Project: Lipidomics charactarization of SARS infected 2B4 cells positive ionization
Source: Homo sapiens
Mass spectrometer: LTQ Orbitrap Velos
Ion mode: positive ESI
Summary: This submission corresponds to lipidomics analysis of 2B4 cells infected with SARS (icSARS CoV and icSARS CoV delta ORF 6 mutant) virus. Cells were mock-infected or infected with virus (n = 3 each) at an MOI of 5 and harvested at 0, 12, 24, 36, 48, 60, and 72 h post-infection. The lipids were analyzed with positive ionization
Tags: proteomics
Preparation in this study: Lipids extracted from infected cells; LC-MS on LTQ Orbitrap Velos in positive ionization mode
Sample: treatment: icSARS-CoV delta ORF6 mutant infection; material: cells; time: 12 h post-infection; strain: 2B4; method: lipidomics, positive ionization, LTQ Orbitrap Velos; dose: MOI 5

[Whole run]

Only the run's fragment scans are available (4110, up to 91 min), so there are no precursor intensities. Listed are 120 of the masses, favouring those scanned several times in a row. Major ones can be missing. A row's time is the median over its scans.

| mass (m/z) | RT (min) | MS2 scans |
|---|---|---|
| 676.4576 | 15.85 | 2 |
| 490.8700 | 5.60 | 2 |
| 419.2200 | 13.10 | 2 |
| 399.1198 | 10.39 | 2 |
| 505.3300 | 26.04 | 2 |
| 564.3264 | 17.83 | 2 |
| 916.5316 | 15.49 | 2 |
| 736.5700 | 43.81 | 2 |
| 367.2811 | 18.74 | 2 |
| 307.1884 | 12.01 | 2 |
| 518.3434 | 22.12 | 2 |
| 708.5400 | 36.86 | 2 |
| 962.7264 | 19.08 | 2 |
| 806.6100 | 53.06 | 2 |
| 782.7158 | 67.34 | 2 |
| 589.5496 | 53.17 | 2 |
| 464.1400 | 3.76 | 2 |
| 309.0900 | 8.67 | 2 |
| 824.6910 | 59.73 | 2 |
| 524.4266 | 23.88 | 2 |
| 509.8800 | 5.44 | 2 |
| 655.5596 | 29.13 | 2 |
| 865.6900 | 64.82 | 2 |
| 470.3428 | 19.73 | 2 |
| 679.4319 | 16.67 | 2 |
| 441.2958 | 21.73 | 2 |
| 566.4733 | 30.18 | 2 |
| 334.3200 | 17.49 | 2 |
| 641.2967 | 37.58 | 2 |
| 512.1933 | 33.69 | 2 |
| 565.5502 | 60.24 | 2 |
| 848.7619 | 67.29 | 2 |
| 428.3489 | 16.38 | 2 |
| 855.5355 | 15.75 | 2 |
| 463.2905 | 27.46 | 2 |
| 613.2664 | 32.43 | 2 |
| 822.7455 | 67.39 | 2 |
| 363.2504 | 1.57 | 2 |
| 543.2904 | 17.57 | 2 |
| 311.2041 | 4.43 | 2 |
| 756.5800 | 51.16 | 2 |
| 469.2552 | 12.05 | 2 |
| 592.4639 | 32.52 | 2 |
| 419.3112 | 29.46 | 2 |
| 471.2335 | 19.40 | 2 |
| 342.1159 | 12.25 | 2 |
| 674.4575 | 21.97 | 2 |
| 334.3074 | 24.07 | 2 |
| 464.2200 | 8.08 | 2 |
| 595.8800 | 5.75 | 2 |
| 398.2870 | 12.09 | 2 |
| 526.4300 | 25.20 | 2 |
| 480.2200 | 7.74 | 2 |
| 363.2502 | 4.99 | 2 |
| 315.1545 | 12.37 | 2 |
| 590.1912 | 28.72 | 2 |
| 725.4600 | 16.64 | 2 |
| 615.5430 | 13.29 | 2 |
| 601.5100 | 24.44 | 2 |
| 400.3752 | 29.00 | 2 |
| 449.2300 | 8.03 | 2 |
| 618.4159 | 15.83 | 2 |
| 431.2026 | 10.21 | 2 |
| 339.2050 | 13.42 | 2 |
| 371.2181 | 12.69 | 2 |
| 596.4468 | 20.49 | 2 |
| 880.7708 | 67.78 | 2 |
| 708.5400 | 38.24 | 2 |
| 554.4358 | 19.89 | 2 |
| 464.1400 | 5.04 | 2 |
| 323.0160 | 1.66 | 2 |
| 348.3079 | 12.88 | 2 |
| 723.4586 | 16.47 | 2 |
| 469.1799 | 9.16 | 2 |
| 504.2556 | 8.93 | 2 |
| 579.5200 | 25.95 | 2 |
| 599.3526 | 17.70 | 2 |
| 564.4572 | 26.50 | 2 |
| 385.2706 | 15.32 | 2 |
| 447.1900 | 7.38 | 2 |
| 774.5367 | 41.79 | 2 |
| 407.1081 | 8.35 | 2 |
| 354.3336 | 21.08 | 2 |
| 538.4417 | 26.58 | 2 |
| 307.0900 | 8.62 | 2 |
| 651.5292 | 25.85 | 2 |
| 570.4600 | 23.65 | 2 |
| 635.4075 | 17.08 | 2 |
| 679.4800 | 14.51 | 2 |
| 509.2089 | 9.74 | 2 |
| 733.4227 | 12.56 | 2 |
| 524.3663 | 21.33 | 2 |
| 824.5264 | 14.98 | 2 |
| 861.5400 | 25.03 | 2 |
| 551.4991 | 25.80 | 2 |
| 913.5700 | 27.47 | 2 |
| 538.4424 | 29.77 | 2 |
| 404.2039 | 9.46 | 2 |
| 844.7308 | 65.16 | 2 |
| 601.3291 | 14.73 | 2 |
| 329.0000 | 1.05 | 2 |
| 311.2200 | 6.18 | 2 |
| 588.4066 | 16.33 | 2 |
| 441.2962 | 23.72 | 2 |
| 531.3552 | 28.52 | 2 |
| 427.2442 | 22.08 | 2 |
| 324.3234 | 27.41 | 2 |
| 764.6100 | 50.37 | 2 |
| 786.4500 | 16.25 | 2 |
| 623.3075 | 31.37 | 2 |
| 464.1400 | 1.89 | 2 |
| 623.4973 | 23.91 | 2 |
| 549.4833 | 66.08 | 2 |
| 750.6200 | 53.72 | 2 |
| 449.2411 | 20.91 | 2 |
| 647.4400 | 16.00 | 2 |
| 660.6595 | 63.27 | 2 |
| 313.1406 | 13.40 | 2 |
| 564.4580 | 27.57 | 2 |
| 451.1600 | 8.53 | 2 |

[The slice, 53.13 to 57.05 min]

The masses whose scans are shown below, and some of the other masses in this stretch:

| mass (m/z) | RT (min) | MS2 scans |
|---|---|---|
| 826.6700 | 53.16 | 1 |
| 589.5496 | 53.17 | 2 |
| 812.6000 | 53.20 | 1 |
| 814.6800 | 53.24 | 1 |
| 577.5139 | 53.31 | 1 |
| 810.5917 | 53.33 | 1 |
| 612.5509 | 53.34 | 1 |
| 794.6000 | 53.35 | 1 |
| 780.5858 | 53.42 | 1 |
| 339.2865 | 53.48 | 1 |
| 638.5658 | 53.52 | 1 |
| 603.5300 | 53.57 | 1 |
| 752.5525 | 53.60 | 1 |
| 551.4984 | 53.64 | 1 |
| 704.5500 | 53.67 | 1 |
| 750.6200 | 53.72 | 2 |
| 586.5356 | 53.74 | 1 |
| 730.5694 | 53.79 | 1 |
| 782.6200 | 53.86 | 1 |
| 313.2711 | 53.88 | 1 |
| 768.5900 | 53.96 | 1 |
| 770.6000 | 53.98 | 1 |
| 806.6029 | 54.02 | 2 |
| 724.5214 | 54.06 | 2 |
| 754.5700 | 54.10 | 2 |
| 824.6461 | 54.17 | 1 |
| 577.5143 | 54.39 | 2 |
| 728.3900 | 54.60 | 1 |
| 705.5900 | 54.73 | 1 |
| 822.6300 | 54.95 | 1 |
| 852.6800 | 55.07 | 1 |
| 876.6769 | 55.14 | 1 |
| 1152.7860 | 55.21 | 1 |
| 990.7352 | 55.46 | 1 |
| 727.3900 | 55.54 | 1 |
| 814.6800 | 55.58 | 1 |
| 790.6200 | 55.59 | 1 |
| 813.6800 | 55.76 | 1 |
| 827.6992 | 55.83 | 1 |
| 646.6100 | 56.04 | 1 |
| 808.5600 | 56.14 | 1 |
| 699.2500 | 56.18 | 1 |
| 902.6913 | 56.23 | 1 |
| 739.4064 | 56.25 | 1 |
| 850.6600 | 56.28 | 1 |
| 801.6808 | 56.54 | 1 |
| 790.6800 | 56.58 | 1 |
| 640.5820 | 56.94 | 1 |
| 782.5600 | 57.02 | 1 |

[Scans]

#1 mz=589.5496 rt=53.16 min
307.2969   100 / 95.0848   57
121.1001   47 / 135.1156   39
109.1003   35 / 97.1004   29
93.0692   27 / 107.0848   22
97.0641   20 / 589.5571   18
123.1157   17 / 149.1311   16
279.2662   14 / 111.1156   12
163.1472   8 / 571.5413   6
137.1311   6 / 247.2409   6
Ion formula C39H73O3+; adduct and structure open.
Annotated peaks: m/z 93.0692 C7H9+ | m/z 95.0848 C7H11+ | m/z 97.0641 C6H9O+ | m/z 97.1004 C7H13+ | m/z 107.0848 C8H11+ | m/z 109.1003 C8H13+ | m/z 111.1156 C8H15+ | m/z 121.1001 C9H13+ | m/z 123.1157 C9H15+ | m/z 135.1156 C10H15+ | m/z 137.1311 C10H17+ | m/z 149.1311 C11H17+ | m/z 163.1472 C12H19+ | m/z 247.2409 C18H31+ | m/z 279.2662 C19H35O+ | m/z 307.2969 C21H39O+ | m/z 571.5413 C39H71O2+ (loss of H2O) | m/z 589.5571 precursor

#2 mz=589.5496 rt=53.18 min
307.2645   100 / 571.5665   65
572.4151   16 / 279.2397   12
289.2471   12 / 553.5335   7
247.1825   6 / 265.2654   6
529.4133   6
Ion formula C39H73O3+; adduct and structure open. A better scan would help confirm this.

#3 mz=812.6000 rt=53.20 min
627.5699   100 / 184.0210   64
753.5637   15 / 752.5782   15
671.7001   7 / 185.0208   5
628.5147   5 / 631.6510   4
Ion formula probably C46H85NO8P+. What was isolated is the M+2 isotope of that ion.

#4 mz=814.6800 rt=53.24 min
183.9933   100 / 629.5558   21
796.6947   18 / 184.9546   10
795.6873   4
Ion formula probably C47H94N2O6P+. What was isolated is the M+1 isotope of that ion.

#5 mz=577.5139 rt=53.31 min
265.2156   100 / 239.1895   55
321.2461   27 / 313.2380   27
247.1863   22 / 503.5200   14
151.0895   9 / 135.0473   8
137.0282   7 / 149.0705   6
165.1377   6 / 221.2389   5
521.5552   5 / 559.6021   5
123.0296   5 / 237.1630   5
Ion formula probably C37H69O4+. A better scan would help confirm this.

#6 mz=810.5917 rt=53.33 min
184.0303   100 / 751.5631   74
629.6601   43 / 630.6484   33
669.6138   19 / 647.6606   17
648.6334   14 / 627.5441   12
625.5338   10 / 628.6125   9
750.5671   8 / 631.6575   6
Tentatively the lipid PC 38:4 (C46H84NO8P, [M+H]+).
Annotated peaks: m/z 630.6484 C43H84NO+ | m/z 669.6138 C45H81O3+

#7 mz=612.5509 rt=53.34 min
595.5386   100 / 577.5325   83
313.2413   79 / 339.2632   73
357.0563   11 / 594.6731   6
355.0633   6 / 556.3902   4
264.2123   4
Ion formula probably C37H74NO5+. Much of the strong signal is not assigned to this ion.

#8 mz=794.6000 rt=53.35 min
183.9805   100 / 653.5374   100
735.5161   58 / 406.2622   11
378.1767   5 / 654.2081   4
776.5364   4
Ion formula probably C46H85NO7P+. A better scan would help confirm this.

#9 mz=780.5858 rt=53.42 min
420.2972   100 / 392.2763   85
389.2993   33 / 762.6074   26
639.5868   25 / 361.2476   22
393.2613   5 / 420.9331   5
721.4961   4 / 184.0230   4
Ion formula probably C45H83NO7P+. A better scan would help confirm this.
Annotated peaks: m/z 361.2476 C19H38O4P+ | m/z 392.2763 C23H38NO4+

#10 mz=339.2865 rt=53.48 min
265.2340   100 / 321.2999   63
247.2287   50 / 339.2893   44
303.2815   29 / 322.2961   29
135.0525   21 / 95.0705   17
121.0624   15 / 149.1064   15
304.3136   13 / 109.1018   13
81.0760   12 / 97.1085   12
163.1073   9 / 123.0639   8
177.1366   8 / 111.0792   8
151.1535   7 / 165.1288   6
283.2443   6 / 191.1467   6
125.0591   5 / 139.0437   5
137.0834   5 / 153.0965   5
Ion formula probably C21H39O3+. A better scan would help confirm this. Much of the strong signal is not assigned to this ion.

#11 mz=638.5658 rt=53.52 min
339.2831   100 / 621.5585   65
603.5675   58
Ion formula C39H76NO5+; adduct and structure open. A better scan would help confirm this. Much of the strong signal is not assigned to this ion.

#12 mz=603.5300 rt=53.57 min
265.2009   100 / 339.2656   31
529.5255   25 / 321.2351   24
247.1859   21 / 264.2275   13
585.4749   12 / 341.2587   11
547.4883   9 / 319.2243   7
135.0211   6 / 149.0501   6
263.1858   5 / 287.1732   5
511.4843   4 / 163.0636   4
Ion formula probably C39H71O4+. Much of the strong signal is not assigned to this ion.

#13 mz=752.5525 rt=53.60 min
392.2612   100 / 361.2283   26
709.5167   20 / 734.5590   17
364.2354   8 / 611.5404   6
Ion formula probably C43H79NO7P+.

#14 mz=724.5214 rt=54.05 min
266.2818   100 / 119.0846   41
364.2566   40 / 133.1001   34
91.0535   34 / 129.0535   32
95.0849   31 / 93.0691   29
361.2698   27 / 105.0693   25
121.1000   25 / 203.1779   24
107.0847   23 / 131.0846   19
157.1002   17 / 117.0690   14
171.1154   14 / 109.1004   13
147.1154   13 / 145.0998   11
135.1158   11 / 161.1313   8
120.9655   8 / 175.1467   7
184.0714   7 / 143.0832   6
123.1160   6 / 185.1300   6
Ion formula C41H75NO7P+; adduct and structure open. Likely class: Glycerophospholipids.
Annotated peaks: m/z 91.0535 C7H7+ | m/z 93.0691 C7H9+ | m/z 95.0849 C7H11+ | m/z 105.0693 C8H9+ | m/z 107.0847 C8H11+ | m/z 109.1004 C8H13+ | m/z 117.0690 C9H9+ | m/z 119.0846 C9H11+ | m/z 121.1000 C9H13+ | m/z 123.1160 C9H15+ | m/z 129.0535 C6H9O3+ | m/z 131.0846 C10H11+ | m/z 133.1001 C10H13+ | m/z 135.1158 C10H15+ | m/z 145.0998 C11H13+ | m/z 147.1154 C11H15+ | m/z 157.1002 C12H13+ | m/z 161.1313 C12H17+ | m/z 171.1154 C13H15+ | m/z 175.1467 C13H19+ | m/z 184.0714 C5H15NO4P+ | m/z 203.1779 C15H23+ | m/z 266.2818 C18H36N+ | m/z 361.2698 C23H37O3+ | m/z 364.2566 C18H39NO4P+

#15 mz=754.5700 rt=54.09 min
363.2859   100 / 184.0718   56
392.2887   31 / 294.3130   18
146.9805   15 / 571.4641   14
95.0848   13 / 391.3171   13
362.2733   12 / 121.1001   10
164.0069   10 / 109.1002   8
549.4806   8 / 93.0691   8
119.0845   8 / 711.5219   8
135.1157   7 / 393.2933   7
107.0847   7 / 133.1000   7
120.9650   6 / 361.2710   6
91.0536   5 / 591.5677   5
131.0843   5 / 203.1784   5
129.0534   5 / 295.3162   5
Ion formula C43H81NO7P+; adduct and structure open. Likely class: Glycerophospholipids.
Annotated peaks: m/z 91.0536 C7H7+ | m/z 93.0691 C7H9+ | m/z 95.0848 C7H11+ | m/z 107.0847 C8H11+ | m/z 109.1002 C8H13+ | m/z 119.0845 C9H11+ | m/z 121.1001 C9H13+ | m/z 129.0534 C6H9O3+ | m/z 131.0843 C10H11+ | m/z 133.1000 C10H13+ | m/z 135.1157 C10H15+ | m/z 184.0718 C5H15NO4P+ | m/z 203.1784 C15H23+ | m/z 294.3130 C20H40N+ | m/z 361.2710 C23H37O3+ | m/z 363.2859 C23H39O3+ | m/z 391.3171 C25H43O3+ | m/z 392.2887 C20H43NO4P+ | m/z 591.5677 C39H75O3+

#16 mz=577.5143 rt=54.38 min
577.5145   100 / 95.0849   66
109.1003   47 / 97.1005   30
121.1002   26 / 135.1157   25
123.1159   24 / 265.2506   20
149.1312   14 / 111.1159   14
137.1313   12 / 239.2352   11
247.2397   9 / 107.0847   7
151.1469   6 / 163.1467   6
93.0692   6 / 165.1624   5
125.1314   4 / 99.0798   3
Ion formula C37H69O4+; adduct and structure open. Likely class: Glycerolipids.
Annotated peaks: m/z 93.0692 C7H9+ | m/z 95.0849 C7H11+ | m/z 97.1005 C7H13+ | m/z 99.0798 C6H11O+ | m/z 107.0847 C8H11+ | m/z 109.1003 C8H13+ | m/z 111.1159 C8H15+ | m/z 121.1002 C9H13+ | m/z 123.1159 C9H15+ | m/z 125.1314 C9H17+ | m/z 135.1157 C10H15+ | m/z 137.1313 C10H17+ | m/z 149.1312 C11H17+ | m/z 151.1469 C11H19+ | m/z 163.1467 C12H19+ | m/z 165.1624 C12H21+ | m/z 239.2352 C16H31O+ | m/z 247.2397 C18H31+ | m/z 265.2506 C18H33O+ | m/z 577.5145 precursor

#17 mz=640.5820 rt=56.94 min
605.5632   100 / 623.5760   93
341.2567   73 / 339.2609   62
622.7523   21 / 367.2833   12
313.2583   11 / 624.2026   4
Ion formula probably C39H78NO5+. A better scan would help confirm this. Much of the strong signal is not assigned to this ion.

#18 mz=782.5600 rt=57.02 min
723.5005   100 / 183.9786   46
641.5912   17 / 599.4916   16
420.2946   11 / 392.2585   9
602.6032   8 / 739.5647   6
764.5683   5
Ion formula probably C42H82NNaO8P+.

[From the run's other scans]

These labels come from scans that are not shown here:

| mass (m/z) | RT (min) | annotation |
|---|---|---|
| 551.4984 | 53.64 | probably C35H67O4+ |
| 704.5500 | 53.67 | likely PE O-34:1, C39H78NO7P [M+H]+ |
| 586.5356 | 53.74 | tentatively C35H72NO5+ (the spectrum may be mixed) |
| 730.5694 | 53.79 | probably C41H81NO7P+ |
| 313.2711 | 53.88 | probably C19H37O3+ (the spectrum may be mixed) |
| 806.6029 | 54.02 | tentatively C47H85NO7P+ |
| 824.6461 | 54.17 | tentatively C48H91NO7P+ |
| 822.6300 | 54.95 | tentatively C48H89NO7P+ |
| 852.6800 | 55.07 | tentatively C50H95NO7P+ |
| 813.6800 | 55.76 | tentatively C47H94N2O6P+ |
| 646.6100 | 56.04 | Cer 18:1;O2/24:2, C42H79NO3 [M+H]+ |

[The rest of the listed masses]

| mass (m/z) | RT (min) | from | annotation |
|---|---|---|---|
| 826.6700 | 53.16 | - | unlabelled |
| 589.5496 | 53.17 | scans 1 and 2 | C39H73O3+ |
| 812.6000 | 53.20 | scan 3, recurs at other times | perhaps an isotope peak of C46H85NO8P+ (perhaps background, or a peak's tail) |
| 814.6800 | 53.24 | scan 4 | perhaps an isotope peak of C47H94N2O6P+ |
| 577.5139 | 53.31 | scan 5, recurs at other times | tentatively C37H69O4+ (perhaps background, or a peak's tail) |
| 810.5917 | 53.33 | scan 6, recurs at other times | tentatively PC 38:4, C46H84NO8P [M+H]+ (perhaps background, or a peak's tail) |
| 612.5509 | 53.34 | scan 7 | tentatively C37H74NO5+ (the spectrum may be mixed) |
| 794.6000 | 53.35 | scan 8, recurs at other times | tentatively C46H85NO7P+ (perhaps background, or a peak's tail) |
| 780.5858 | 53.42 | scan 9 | tentatively C45H83NO7P+ |
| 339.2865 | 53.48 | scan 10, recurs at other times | tentatively C21H39O3+ (the spectrum may be mixed) (perhaps background, or a peak's tail) |
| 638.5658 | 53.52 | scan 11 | probably C39H76NO5+ (the spectrum may be mixed) |
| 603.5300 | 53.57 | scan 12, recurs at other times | tentatively C39H71O4+ (the spectrum may be mixed) (perhaps background, or a peak's tail) |
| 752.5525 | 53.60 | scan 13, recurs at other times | tentatively C43H79NO7P+ (perhaps background, or a peak's tail) |
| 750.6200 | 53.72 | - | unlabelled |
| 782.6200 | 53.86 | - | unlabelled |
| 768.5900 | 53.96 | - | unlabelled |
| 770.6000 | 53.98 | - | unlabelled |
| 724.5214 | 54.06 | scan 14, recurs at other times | C41H75NO7P+ (perhaps background, or a peak's tail) |
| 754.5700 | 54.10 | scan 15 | C43H81NO7P+ |
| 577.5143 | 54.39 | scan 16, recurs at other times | C37H69O4+ (perhaps background, or a peak's tail) |
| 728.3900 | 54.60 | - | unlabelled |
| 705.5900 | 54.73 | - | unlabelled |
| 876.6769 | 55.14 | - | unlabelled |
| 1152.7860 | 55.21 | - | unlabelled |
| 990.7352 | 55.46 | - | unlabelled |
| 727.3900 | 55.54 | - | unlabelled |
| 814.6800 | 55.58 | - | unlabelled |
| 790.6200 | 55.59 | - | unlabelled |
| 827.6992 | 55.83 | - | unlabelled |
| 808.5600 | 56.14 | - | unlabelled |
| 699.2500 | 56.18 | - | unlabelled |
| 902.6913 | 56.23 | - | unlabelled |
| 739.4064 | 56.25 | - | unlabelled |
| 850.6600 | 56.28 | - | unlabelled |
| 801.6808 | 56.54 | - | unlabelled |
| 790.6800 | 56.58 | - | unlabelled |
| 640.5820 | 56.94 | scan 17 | tentatively C39H78NO5+ (the spectrum may be mixed) |
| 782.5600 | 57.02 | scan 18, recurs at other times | tentatively C42H82NNaO8P+ (perhaps background, or a peak's tail) |